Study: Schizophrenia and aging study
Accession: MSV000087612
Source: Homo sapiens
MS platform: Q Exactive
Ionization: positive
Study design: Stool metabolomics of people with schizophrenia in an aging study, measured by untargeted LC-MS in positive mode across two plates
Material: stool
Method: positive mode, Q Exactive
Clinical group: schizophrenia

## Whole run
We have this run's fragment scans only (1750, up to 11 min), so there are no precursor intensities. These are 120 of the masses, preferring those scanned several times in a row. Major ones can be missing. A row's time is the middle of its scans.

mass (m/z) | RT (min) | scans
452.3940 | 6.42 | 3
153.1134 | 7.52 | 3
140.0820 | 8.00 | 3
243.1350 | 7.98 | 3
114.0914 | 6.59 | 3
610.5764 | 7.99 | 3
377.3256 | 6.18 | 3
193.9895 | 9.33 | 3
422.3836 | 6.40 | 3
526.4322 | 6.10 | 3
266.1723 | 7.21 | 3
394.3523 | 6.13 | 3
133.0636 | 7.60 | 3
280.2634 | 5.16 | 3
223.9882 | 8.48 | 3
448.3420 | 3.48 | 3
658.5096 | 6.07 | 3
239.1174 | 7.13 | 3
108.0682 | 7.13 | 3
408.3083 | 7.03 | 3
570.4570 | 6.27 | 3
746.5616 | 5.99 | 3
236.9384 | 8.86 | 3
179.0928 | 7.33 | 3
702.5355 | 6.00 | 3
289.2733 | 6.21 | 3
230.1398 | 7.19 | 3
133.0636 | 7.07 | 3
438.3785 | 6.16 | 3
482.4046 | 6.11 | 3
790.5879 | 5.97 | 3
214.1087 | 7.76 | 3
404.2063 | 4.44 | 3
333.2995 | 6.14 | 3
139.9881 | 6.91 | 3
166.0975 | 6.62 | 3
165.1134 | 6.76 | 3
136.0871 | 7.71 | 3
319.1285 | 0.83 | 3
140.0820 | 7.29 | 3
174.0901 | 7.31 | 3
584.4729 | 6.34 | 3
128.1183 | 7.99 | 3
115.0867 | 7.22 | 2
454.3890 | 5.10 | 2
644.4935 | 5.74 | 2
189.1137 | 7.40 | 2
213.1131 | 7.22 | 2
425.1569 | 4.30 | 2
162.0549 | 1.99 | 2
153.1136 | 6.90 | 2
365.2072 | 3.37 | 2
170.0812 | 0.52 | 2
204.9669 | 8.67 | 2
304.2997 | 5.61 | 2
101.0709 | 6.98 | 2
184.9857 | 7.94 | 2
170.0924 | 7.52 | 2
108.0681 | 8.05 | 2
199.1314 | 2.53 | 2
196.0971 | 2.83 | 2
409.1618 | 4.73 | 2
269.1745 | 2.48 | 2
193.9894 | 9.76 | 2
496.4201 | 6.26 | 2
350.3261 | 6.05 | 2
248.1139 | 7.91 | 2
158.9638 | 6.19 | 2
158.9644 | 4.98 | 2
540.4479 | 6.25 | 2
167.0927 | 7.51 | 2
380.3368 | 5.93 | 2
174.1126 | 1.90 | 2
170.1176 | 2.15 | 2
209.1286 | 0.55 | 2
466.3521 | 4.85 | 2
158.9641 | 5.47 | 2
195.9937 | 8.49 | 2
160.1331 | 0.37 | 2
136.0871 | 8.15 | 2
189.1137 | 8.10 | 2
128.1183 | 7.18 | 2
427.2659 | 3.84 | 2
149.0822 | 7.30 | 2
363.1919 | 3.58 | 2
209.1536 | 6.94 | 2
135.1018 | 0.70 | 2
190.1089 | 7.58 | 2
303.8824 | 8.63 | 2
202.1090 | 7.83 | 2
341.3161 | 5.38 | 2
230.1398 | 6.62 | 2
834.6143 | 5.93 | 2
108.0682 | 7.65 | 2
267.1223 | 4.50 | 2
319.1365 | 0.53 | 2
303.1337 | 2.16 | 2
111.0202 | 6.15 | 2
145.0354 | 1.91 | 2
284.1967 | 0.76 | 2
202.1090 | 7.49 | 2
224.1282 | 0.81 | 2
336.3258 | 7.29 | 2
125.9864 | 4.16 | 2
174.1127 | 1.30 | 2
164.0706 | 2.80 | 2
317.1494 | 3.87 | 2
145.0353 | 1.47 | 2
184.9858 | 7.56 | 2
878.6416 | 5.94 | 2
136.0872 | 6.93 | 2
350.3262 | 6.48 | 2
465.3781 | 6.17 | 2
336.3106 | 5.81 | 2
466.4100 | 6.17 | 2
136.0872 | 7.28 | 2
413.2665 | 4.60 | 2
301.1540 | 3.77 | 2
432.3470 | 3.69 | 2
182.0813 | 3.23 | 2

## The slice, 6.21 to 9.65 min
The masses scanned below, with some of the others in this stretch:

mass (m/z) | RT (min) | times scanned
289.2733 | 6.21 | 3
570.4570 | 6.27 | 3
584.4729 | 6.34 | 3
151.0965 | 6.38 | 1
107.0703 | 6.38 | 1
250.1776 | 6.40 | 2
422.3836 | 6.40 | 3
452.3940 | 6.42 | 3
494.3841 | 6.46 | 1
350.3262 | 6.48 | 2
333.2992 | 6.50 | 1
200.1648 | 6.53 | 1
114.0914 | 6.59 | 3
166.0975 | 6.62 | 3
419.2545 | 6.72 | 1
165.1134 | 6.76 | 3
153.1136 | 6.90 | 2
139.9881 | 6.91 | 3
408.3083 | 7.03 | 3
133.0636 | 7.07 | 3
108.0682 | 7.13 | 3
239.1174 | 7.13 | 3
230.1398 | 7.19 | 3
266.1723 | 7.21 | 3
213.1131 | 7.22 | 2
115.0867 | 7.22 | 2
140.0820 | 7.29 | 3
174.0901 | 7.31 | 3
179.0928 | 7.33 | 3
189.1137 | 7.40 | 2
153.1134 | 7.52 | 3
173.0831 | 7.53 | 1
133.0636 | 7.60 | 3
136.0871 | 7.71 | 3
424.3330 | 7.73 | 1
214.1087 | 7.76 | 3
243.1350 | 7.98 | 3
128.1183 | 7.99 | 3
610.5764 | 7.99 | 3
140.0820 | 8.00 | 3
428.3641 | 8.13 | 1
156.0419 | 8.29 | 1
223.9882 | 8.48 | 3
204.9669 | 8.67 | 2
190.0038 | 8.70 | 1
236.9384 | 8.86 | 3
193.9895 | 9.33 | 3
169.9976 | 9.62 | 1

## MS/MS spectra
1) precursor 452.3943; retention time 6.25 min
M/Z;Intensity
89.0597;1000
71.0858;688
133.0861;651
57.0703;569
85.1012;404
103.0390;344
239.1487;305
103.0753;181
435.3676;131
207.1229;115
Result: Tentatively CCCCCCCCCCCCCCOCCOCCOCCOCCOCCO or a related isomer (C24H50O6, [M+NH4]+). (p = 0.56).
Annotated peaks: 57.0703: C4H9+; 71.0858: C5H11+; 85.1012: C6H13+; 103.0390: C4H7O3+; 103.0753: C5H11O2+; 207.1229: C9H19O5+; 239.1487: C10H23O6+; 435.3676: C24H51O6+ (loss of NH3)

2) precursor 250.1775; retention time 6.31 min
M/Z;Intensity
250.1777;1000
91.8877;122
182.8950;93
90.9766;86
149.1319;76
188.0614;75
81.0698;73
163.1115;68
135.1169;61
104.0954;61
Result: The ion is C13H25NNaO2+. Another ion of the same compound would help confirm this.

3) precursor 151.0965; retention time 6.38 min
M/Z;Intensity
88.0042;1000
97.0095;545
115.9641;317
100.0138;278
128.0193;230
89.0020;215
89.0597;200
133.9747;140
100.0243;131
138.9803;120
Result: Best ion formula, uncertain: C6H15O4+. May be an in-source fragment. Much of the strong signal is not assigned to this ion.

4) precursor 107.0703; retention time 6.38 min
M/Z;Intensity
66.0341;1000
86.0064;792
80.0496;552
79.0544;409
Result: C4H11O3+; most likely C4H10O3 as [M+H]+. No structure assigned. Much of the strong signal is not assigned to this ion.

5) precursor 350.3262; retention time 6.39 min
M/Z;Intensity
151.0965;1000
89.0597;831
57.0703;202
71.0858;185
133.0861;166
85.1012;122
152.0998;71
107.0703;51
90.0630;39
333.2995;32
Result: Tentatively 2-[2-(2-tridecoxyethoxy)ethoxy]ethanol, CCCCCCCCCCCCCOCCOCCOCCO or a related isomer (C19H40O4, [M+NH4]+). (p = 0.59).
Annotated peaks: 57.0703: C4H9+; 71.0858: C5H11+; 85.1012: C6H13+; 107.0703: C4H11O3+; 151.0965: C6H15O4+

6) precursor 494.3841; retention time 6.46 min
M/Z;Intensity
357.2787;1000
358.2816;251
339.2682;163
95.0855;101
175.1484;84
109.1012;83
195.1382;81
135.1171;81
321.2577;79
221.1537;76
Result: C29H52NO5+; most likely C29H48O5 as [M+NH4]+. No structure assigned. Much of the strong signal is not assigned to this ion.

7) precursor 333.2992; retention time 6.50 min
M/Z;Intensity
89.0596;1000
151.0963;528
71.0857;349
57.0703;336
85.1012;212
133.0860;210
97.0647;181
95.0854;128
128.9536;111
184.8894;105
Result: Appears at about the same time as scan 5, and together they fit one molecule, C19H40O4, as [M+NH4]+ there and [M+H]+ here. Tentatively 2-[2-(2-tridecoxyethoxy)ethoxy]ethanol, CCCCCCCCCCCCCOCCOCCOCCO or a related isomer (C19H40O4, [M+H]+). (p = 0.60).
Annotated peaks: 57.0703: C4H9+; 71.0857: C5H11+; 85.1012: C6H13+; 95.0854: C7H11+; 97.0647: C6H9O+; 151.0963: C6H15O4+

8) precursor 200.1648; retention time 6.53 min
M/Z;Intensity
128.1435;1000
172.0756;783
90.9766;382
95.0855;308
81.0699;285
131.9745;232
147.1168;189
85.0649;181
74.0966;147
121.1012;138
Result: The ion is C11H22NO2+. This scan alone may not settle the call. (p = 0.93).
Annotated peaks: 74.0966: C4H12N+; 81.0699: C6H9+; 85.0649: C5H9O+; 95.0855: C7H11+; 121.1012: C9H13+; 128.1435: C8H18N+ (loss of C3H4O2); 147.1168: C11H15+ (loss of 2 H2O + NH3)

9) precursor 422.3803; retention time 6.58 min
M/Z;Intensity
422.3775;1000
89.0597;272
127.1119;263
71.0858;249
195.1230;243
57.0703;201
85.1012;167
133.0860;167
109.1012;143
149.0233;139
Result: Fragments with one fitting formula: 133.0860 C6H13O3+, 127.1119 C8H15O+, 109.1012 C8H13+, 89.0597 C4H9O2+, 85.1012 C6H13+, 71.0858 C5H11+, 57.0703 C4H9+.

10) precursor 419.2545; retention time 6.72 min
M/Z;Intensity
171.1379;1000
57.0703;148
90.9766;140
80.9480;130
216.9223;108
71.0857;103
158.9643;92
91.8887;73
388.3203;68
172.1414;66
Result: Fragments with one fitting formula: 171.1379 C10H19O2+, 71.0857 C5H11+, 57.0703 C4H9+.

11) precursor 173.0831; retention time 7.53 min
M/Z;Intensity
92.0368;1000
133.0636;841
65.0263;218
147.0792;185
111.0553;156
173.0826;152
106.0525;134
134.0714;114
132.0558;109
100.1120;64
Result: Fragments with one fitting formula: 132.0558 C7H6N3+.

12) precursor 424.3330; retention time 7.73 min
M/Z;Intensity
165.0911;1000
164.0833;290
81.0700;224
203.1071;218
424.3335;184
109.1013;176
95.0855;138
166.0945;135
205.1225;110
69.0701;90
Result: Fragments with one fitting formula: 165.0911 C10H13O2+, 109.1013 C8H13+, 95.0855 C7H11+, 81.0700 C6H9+, 69.0701 C5H9+.

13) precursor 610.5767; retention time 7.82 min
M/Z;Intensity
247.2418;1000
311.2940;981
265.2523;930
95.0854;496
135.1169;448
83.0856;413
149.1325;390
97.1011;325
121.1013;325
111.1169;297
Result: Tentatively 2-[(Z)-octadec-9-enoyl]oxyethyl octadecanoate, CCCCCCCCC=CCCCCCCCC(=O)OCCOC(=O)CCCCCCCCCCCCCCCCC or a related isomer (C38H72O4, [M+NH4]+). (p = 0.52).
Annotated peaks: 83.0856: C6H11+; 95.0854: C7H11+; 97.1011: C7H13+; 111.1169: C8H15+; 121.1013: C9H13+; 135.1169: C10H15+; 149.1325: C11H17+; 247.2418: C18H31+; 265.2523: C18H33O+; 311.2940: C20H39O2+

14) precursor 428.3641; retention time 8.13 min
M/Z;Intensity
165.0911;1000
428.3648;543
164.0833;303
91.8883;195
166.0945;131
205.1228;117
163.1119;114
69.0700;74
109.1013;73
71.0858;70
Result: Fragments with one fitting formula: 165.0911 C10H13O2+, 163.1119 C11H15O+, 109.1013 C8H13+, 71.0858 C5H11+, 69.0700 C5H9+.

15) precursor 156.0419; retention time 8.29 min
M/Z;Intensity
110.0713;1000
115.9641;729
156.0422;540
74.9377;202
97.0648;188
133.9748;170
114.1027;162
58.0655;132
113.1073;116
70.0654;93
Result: Losses from the precursor: H3PO4 to 58.0655. Fragments with one fitting formula: 58.0655 C3H8N+.

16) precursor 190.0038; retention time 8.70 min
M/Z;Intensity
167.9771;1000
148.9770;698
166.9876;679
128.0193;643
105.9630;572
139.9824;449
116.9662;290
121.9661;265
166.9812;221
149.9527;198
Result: Reads as inorganic or metal-containing ion. (p = 0.80)

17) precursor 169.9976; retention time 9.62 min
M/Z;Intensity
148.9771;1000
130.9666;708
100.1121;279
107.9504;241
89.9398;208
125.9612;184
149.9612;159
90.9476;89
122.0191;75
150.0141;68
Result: No confident match or formula.

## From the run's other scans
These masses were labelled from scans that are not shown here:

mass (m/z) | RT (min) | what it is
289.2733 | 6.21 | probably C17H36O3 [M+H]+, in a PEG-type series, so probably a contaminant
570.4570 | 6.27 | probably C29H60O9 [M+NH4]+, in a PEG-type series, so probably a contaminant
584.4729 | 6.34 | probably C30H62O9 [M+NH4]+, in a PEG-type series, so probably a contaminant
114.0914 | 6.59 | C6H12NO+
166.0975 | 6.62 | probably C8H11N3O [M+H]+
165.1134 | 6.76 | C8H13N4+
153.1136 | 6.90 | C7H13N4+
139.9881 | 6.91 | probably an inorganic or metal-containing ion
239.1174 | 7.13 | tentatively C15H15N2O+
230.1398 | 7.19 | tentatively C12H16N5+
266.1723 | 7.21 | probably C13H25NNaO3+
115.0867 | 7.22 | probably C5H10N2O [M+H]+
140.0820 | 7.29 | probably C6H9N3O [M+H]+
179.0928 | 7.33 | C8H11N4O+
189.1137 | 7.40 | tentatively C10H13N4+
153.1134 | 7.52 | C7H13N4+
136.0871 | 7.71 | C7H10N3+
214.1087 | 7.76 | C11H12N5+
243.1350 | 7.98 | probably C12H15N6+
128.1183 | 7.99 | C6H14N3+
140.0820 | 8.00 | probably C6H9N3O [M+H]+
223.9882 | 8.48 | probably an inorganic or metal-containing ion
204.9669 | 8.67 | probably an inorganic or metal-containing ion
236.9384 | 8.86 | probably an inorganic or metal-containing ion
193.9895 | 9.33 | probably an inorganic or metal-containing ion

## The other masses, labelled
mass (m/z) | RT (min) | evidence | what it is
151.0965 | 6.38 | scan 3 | tentatively C6H15O4+ (the spectrum may be mixed)
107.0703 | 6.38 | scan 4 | probably C4H10O3 [M+H]+ (the spectrum may be mixed)
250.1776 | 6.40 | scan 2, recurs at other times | probably C13H25NNaO2+ (perhaps background, or a peak's tail)
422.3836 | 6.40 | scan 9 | unknown
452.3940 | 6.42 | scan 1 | tentatively CCCCCCCCCCCCCCOCCOCCOCCOCCOCCO or an isomer, C24H50O6 [M+NH4]+, usually a lab contaminant
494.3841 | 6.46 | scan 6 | probably C29H48O5 [M+NH4]+ (the spectrum may be mixed)
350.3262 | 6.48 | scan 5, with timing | probably [M+NH4]+ of the molecule that gives 333.2992 (tentatively 2-[2-(2-tridecoxyethoxy)ethoxy]ethanol or an isomer), usually a lab contaminant
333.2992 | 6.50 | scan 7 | tentatively 2-[2-(2-tridecoxyethoxy)ethoxy]ethanol or an isomer, C19H40O4 [M+H]+, usually a lab contaminant
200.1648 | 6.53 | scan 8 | probably C11H22NO2+
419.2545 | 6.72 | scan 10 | unknown
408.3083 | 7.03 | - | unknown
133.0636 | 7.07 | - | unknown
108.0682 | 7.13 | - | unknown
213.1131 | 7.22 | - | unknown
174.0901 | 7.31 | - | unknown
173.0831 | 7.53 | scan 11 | unknown
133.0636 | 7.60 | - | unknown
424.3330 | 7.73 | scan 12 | unknown
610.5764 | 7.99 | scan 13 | tentatively 2-[(Z)-octadec-9-enoyl]oxyethyl octadecanoate or an isomer, C38H72O4 [M+NH4]+, usually a lab contaminant
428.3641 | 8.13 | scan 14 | unknown
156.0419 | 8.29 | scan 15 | unknown
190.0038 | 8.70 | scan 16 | probably an inorganic or metal-containing ion
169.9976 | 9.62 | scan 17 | unknown

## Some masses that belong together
- At 6.50 min, 2 masses probably come from one molecule, tentatively 2-[2-(2-tridecoxyethoxy)ethoxy]ethanol or an isomer (C19H40O4), usually a lab contaminant: 333.2992 [M+H]+ and 350.3262 [M+NH4]+.